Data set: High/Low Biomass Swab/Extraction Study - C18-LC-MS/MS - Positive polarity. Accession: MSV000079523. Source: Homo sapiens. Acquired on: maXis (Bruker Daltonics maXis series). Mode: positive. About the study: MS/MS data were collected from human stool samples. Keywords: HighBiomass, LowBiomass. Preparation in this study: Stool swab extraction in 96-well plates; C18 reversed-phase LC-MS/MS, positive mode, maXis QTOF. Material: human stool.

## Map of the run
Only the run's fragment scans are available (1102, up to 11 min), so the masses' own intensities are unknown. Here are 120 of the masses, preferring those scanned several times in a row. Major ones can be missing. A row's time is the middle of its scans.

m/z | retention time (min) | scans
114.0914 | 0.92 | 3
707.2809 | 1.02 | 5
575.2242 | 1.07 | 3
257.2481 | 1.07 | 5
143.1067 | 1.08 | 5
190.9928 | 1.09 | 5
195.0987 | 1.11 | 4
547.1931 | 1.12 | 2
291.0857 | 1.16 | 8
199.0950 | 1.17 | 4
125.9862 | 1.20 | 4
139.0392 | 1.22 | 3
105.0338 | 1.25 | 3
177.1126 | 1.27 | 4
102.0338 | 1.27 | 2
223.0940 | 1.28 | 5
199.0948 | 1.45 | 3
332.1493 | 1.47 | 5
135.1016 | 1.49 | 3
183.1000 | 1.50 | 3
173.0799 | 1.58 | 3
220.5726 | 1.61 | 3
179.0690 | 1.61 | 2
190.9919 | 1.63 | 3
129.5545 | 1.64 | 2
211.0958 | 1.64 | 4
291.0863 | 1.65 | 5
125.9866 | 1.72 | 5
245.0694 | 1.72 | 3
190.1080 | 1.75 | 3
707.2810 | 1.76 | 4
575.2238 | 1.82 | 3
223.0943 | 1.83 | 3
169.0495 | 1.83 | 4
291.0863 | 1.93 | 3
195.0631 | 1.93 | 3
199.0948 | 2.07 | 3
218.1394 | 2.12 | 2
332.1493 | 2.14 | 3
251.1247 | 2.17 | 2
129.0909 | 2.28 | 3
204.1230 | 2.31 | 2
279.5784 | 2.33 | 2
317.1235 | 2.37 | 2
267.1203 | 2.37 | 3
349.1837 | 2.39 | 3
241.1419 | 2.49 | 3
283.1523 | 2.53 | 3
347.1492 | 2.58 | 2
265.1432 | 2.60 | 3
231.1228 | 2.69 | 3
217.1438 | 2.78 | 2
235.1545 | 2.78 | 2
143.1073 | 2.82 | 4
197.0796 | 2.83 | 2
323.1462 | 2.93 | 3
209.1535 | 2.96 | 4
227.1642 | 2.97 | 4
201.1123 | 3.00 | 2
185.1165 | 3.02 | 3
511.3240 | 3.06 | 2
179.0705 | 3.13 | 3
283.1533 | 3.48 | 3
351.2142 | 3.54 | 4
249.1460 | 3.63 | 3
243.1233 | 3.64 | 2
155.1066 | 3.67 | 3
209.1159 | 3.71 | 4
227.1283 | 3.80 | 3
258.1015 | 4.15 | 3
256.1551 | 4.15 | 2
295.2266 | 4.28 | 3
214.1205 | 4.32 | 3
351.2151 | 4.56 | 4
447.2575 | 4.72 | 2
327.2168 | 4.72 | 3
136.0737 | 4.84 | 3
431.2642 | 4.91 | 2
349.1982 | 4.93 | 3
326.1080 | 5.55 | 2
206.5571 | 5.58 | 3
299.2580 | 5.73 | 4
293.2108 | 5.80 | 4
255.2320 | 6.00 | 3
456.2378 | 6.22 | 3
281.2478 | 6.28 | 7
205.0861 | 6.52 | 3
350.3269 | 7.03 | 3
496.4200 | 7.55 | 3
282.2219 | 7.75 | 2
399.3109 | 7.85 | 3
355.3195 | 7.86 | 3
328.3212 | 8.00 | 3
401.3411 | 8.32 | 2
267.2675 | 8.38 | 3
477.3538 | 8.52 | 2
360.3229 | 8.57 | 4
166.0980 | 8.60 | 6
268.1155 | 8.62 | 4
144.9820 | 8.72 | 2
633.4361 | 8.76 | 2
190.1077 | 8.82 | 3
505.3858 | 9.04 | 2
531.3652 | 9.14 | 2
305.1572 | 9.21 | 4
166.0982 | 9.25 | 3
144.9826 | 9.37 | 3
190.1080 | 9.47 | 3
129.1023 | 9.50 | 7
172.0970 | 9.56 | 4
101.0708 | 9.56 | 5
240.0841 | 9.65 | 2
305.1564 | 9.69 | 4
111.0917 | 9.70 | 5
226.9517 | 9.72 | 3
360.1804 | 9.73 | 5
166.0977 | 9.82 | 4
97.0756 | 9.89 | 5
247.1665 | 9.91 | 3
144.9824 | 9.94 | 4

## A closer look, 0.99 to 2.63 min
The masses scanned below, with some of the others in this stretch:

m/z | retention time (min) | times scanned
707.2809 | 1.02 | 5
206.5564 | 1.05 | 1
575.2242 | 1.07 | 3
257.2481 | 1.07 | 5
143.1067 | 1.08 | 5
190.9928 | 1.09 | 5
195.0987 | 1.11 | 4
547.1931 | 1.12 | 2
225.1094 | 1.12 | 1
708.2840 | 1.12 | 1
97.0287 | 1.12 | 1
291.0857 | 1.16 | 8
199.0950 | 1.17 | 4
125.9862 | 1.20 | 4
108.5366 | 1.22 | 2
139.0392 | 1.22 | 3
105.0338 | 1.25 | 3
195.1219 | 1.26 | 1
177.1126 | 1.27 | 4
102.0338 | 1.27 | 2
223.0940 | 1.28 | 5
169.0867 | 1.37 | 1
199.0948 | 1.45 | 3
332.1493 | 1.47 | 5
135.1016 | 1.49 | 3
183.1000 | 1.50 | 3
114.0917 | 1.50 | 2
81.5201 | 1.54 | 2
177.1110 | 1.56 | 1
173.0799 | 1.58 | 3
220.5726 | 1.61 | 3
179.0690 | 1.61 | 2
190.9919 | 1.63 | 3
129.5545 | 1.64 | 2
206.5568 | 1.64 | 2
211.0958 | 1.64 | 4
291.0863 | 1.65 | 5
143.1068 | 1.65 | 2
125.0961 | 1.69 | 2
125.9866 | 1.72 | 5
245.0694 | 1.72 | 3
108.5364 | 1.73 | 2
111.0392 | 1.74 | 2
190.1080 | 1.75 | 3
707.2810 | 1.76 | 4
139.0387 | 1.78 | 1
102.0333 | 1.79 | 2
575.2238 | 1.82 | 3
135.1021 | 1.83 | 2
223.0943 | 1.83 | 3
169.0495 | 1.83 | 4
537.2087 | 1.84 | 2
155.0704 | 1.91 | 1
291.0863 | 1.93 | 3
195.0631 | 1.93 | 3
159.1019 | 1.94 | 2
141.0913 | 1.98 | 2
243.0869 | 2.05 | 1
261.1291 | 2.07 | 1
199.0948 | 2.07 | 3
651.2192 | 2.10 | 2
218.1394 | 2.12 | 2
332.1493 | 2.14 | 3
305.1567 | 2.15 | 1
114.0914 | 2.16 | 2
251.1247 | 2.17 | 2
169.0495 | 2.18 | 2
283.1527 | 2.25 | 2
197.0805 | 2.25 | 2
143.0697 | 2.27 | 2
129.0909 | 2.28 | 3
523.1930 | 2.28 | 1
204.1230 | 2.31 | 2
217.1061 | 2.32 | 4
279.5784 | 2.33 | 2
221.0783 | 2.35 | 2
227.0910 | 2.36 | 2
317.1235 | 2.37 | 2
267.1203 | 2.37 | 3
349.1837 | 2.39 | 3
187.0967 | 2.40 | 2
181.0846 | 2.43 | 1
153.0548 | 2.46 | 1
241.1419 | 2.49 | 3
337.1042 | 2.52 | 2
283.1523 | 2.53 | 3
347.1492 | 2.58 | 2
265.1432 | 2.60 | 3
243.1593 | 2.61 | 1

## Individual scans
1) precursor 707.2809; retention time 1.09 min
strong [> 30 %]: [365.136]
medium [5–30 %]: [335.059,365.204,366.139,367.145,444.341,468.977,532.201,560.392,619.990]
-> Tentatively Di(propylene glycol) dibenzoate, CC(COCC(C)OC(=O)c1ccccc1)OC(=O)c1ccccc1 or a related isomer (C20H22O5, [2M+Na]+). Another ion of the same compound would help confirm this. Confidence 0.54.
Annotated peaks:
- 335.059: C19H11O6+

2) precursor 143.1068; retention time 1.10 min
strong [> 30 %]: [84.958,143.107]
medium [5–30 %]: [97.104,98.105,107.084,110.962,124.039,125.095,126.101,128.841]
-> Ion formula C8H15O2+; adduct and structure open.

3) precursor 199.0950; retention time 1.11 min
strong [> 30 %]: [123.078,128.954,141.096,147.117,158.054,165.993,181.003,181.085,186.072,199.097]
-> Ion formula probably C10H15O4+. This scan alone may not settle the call. Much of the strong signal is not assigned to this ion.

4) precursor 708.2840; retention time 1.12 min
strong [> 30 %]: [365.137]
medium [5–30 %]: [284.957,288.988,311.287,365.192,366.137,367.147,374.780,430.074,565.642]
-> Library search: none. Ranked ion formulas (unconfirmed): C27H51NO18P+, score 0.08.

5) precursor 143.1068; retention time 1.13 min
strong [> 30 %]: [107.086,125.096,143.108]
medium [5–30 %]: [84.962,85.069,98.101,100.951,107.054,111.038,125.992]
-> Ion formula C8H15O2+; adduct and structure open.

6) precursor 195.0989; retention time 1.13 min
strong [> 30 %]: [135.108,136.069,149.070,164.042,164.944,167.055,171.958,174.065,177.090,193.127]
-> Ion formula probably C9H16NaO3+. Another ion of the same compound would help confirm this. Much of the strong signal is not assigned to this ion.

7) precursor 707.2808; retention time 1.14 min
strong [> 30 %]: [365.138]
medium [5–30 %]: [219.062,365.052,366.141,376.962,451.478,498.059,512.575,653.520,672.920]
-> Ion formula probably C40H44NaO10+. Another ion of the same compound would help confirm this. Confidence 0.72.
Annotated peaks:
- 219.062: C10H12NaO4+
- 365.052: C16H13O10+

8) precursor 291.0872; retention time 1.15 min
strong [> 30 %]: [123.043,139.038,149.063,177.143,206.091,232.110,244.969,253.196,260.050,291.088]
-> Ion formula probably C15H15O6+. Much of the strong signal is not assigned to this ion.

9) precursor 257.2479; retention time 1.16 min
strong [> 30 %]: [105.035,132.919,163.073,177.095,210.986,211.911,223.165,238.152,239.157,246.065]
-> Ion formula probably C16H33O2+. Much of the strong signal is not assigned to this ion.

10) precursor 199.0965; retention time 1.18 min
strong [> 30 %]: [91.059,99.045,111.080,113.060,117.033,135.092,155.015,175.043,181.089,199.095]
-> Ion formula probably C10H15O4+. Much of the strong signal is not assigned to this ion.

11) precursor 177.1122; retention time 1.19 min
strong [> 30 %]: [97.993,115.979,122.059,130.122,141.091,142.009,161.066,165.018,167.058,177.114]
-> Ion formula probably C8H17O4+. Much of the strong signal is not assigned to this ion.

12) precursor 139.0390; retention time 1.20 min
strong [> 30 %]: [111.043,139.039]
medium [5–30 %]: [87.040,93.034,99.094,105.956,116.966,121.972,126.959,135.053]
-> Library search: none. Formula: undetermined. Losses from the precursor: CO to 111.043, CH2O2 to 93.034.

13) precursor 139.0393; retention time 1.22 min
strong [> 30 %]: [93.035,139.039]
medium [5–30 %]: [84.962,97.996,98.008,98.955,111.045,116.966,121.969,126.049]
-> Ion formula probably C7H7O3+.

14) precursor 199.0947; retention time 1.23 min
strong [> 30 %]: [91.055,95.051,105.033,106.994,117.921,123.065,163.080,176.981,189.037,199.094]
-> Ion formula probably C8H16NaO4+. Another ion of the same compound would help confirm this. Much of the strong signal is not assigned to this ion.

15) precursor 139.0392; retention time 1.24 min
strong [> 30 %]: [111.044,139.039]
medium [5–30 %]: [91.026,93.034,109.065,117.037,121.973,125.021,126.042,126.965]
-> Ion formula C7H7O3+; adduct and structure open.

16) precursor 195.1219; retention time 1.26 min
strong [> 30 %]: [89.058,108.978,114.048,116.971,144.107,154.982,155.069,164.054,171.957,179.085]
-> Ion formula probably C8H19O5+. Another ion of the same compound would help confirm this. Much of the strong signal is not assigned to this ion.

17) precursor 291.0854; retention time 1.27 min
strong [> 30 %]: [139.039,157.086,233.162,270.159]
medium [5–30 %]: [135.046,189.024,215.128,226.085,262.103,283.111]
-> Ion formula probably C15H15O6+. This scan alone may not settle the call. Much of the strong signal is not assigned to this ion.

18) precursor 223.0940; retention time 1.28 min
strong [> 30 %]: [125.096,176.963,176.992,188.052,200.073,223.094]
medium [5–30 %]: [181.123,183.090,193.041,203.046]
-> Ion formula probably C10H16NaO4+. Another ion of the same compound would help confirm this. Much of the strong signal is not assigned to this ion.

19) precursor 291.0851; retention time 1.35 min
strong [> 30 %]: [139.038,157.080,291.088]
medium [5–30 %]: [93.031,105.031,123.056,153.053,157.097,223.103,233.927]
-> Ion formula probably C15H15O6+. This scan alone may not settle the call. Much of the strong signal is not assigned to this ion.

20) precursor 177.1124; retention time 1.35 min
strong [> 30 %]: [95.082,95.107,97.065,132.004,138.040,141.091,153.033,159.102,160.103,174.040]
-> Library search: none. Formula: undetermined. Losses from the precursor: H2O to 159.102, 2 H2O to 141.091.

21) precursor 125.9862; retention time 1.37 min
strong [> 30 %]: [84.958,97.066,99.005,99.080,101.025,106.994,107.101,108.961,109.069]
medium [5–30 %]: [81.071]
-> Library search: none. Formula: undetermined.

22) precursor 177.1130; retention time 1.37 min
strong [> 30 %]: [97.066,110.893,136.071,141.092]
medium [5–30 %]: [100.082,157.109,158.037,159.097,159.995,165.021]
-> Ion formula probably C8H17O4+. This scan alone may not settle the call. Much of the strong signal is not assigned to this ion.

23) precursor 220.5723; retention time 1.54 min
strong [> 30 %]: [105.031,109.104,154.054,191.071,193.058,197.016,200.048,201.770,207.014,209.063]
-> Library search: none. Formula: undetermined.

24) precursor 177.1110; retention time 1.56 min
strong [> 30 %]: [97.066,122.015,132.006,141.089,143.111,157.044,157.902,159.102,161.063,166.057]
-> Ion formula probably C8H17O4+. This scan alone may not settle the call. Much of the strong signal is not assigned to this ion.

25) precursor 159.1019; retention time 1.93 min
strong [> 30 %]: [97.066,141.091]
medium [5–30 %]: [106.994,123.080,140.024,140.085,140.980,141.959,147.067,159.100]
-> Ion formula C8H15O3+; adduct and structure open. Confidence 0.98.
Annotated peaks:
- 97.066: C6H9O+
- 123.080: C8H11O+
- 141.091: C8H13O2+
- 159.100: precursor

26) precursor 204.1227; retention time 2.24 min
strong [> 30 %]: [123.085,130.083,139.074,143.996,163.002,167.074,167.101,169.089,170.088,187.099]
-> Ion formula probably C9H18NO4+. Much of the strong signal is not assigned to this ion.

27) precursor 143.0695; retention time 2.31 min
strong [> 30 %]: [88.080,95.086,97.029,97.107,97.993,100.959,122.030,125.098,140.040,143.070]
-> Ion formula probably C7H11O3+. This scan alone may not settle the call. Much of the strong signal is not assigned to this ion.

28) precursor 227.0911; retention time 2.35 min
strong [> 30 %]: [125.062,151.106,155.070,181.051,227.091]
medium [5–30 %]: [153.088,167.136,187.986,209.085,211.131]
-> Ion formula probably C11H15O5+. Much of the strong signal is not assigned to this ion.

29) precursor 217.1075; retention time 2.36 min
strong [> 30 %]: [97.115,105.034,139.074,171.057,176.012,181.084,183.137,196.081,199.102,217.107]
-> Ion formula probably C10H17O5+. Another ion of the same compound would help confirm this. Much of the strong signal is not assigned to this ion.

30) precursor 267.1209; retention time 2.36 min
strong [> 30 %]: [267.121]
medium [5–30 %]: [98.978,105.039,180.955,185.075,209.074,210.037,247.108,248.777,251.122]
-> Ion formula probably C14H19O5+. This scan alone may not settle the call.

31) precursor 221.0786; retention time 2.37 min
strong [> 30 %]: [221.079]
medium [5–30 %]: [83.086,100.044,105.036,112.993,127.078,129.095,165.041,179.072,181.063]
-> Ion formula probably C10H14NaO4+. Another ion of the same compound would help confirm this. Much of the strong signal is not assigned to this ion.

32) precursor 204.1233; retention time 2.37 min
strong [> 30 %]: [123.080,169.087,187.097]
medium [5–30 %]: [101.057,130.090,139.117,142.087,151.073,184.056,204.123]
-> Ion formula C9H18NO4+; adduct and structure open. Much of the strong signal is not assigned to this ion.

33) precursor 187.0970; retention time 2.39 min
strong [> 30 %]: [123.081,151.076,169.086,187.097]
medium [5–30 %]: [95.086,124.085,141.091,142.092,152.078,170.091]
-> C9H15O4+; most likely C9H14O4 as [M+H]+. No structure assigned. Confidence 0.83.
Structure candidates for C9H14O4 [M+H]+, most likely first:
- dihydroaspyrone, CC(O)CC1=CC(O)C(C)OC1=O 0.15
- none of these 0.85
Annotated peaks:
- 95.086: C7H11+
- 123.081: C8H11O+
- 141.091: C8H13O2+
- 151.076: C9H11O2+
- 169.086: C9H13O3+
- 187.097: precursor

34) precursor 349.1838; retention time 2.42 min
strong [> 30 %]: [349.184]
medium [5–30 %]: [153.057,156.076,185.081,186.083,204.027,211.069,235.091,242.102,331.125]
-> Ion formula probably C14H30NaO8+. Another ion of the same compound would help confirm this.

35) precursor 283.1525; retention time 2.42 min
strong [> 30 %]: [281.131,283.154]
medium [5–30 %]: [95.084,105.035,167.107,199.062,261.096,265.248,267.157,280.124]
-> Ion formula probably C15H23O5+. This scan alone may not settle the call. Much of the strong signal is not assigned to this ion.

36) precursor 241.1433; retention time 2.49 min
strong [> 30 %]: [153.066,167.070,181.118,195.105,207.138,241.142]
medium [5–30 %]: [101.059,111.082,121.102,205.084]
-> Ion formula probably C13H21O4+. Much of the strong signal is not assigned to this ion.

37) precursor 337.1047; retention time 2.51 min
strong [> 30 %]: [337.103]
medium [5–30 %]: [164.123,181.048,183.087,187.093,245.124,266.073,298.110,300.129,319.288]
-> Ion formula probably C18H18NaO5+. Another ion of the same compound would help confirm this.

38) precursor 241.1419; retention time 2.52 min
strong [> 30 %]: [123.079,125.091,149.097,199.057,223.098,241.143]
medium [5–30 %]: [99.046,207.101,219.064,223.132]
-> Ion formula probably C13H21O4+. This spectrum alone may not be enough to confirm it. Much of the strong signal is not assigned to this ion.

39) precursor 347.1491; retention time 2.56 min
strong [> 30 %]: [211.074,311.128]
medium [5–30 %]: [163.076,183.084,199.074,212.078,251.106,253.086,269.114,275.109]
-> Ion formula probably C19H23O6+. Confidence 0.69.
Structure candidates for C19H22O6 [M+H]+, most likely first:
- Oc1ccc2cc1-c1cc(ccc1O)CC(O)C(O)CC(O)C(O)C2 0.08
- Oc1ccc2cc1-c1cc(ccc1O)CC(O)C(O)C(O)CC(O)C2 0.04
- none of these 0.88
Annotated peaks:
- 163.076: C10H11O2+
- 199.074: C13H11O2+
- 211.074: C14H11O2+
- 251.106: C17H15O2+
- 253.086: C16H13O3+
- 275.109: C19H15O2+
- 311.128: C19H19O4+

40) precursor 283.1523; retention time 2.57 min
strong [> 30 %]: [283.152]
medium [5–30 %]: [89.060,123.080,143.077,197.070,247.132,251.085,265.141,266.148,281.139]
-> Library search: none. Formula: undetermined. Losses from the precursor: H2O to 265.141, 2 H2O to 247.132. By mass alone: 89.060 C4H9O2+. Commonly read as 89.060 (polyethylene glycol unit), though other structures fit.

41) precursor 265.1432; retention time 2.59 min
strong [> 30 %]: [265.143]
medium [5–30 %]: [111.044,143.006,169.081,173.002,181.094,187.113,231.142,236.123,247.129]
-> C15H21O4+; most likely C15H20O4 as [M+H]+. No structure assigned.

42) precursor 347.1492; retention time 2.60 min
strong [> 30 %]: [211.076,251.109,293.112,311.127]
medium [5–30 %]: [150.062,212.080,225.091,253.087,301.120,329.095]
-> Ion formula probably C19H23O6+. Much of the strong signal is not assigned to this ion.

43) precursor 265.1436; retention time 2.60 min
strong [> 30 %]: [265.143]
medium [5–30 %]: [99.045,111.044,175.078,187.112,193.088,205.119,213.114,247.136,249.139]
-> Ion formula C15H21O4+; adduct and structure open. Much of the strong signal is not assigned to this ion.

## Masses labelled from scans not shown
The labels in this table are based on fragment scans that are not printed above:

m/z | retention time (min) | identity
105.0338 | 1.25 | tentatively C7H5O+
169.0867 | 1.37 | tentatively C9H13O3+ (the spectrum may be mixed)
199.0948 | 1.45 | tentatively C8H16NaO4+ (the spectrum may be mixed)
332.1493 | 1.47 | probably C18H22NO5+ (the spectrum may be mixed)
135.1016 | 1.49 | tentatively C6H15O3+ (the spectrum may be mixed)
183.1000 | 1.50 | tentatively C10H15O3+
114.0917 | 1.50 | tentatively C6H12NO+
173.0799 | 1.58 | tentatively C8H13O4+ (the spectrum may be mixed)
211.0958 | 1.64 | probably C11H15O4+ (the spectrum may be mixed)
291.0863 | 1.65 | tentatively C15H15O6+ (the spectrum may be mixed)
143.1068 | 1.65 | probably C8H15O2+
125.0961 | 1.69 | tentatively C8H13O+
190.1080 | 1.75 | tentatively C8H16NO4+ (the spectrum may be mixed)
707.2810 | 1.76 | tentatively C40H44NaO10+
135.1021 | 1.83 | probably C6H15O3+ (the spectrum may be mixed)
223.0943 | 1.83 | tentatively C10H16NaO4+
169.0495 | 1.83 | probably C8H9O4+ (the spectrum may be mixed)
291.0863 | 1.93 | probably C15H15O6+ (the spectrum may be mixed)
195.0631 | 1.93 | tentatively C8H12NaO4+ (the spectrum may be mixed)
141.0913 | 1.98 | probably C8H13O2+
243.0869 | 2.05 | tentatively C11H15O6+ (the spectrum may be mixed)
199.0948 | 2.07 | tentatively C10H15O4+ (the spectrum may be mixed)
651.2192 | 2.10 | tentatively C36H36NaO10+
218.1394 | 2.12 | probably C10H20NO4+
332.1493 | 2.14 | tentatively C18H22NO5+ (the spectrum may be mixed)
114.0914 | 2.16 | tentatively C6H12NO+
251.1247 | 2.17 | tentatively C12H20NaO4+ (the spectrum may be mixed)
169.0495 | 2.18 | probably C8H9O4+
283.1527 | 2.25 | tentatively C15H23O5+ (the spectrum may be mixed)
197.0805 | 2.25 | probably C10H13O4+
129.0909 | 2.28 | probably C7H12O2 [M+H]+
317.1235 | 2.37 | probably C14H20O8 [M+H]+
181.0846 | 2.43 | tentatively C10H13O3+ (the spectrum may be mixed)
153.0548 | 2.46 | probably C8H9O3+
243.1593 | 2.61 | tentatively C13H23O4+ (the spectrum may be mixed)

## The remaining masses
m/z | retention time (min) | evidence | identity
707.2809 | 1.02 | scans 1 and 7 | tentatively Di(propylene glycol) dibenzoate or an isomer, C20H22O5 [2M+Na]+, usually a lab contaminant
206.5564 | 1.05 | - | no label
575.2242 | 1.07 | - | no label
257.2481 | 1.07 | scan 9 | tentatively C16H33O2+ (the spectrum may be mixed)
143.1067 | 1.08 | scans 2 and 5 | probably C8H15O2+
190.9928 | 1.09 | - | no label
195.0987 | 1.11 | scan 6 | tentatively C9H16NaO3+ (the spectrum may be mixed)
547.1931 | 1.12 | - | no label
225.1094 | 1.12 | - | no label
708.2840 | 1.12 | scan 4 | no label
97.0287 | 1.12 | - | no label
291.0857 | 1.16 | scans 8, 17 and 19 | tentatively C15H15O6+ (the spectrum may be mixed)
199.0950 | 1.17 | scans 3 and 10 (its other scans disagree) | tentatively C10H15O4+ (the spectrum may be mixed)
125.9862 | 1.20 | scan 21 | no label
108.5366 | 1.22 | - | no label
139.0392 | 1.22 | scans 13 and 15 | tentatively C7H7O3+
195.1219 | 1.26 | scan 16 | tentatively C8H19O5+ (the spectrum may be mixed)
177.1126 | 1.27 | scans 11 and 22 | tentatively C8H17O4+ (the spectrum may be mixed)
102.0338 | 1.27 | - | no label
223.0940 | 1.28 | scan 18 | tentatively C10H16NaO4+ (the spectrum may be mixed)
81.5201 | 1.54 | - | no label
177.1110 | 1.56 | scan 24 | tentatively C8H17O4+ (the spectrum may be mixed)
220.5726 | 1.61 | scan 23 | no label
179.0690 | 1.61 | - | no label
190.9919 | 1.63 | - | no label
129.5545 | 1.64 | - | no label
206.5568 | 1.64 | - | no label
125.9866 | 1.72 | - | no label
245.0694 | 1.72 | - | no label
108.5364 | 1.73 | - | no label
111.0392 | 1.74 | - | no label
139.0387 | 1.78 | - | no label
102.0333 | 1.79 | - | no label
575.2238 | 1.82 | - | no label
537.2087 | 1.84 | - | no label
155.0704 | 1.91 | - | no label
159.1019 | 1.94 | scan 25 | C8H15O3+
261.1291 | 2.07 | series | likely an ethoxylated polymer, one of a series 44.026 Da apart in neutral mass
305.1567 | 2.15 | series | likely an ethoxylated polymer, one of a series 44.026 Da apart in neutral mass
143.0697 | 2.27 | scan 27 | tentatively C7H11O3+ (the spectrum may be mixed)
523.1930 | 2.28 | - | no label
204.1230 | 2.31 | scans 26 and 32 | tentatively C9H18NO4+ (the spectrum may be mixed)
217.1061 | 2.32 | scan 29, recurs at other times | tentatively C10H17O5+ (the spectrum may be mixed) (perhaps background, or a peak's tail)
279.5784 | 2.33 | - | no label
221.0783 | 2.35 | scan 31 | tentatively C10H14NaO4+ (the spectrum may be mixed)
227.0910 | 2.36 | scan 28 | tentatively C11H15O5+ (the spectrum may be mixed)
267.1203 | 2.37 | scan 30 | tentatively C14H19O5+
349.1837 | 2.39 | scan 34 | tentatively C14H30NaO8+, in a PEG-type series, so probably a contaminant
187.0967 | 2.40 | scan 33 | probably C9H14O4 [M+H]+
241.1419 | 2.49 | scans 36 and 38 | tentatively C13H21O4+ (the spectrum may be mixed)
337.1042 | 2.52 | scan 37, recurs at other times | tentatively C18H18NaO5+ (perhaps background, or a peak's tail)
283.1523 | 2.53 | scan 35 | tentatively C15H23O5+ (the spectrum may be mixed)
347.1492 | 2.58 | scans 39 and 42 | tentatively C19H23O6+
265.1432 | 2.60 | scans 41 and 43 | probably C15H20O4 [M+H]+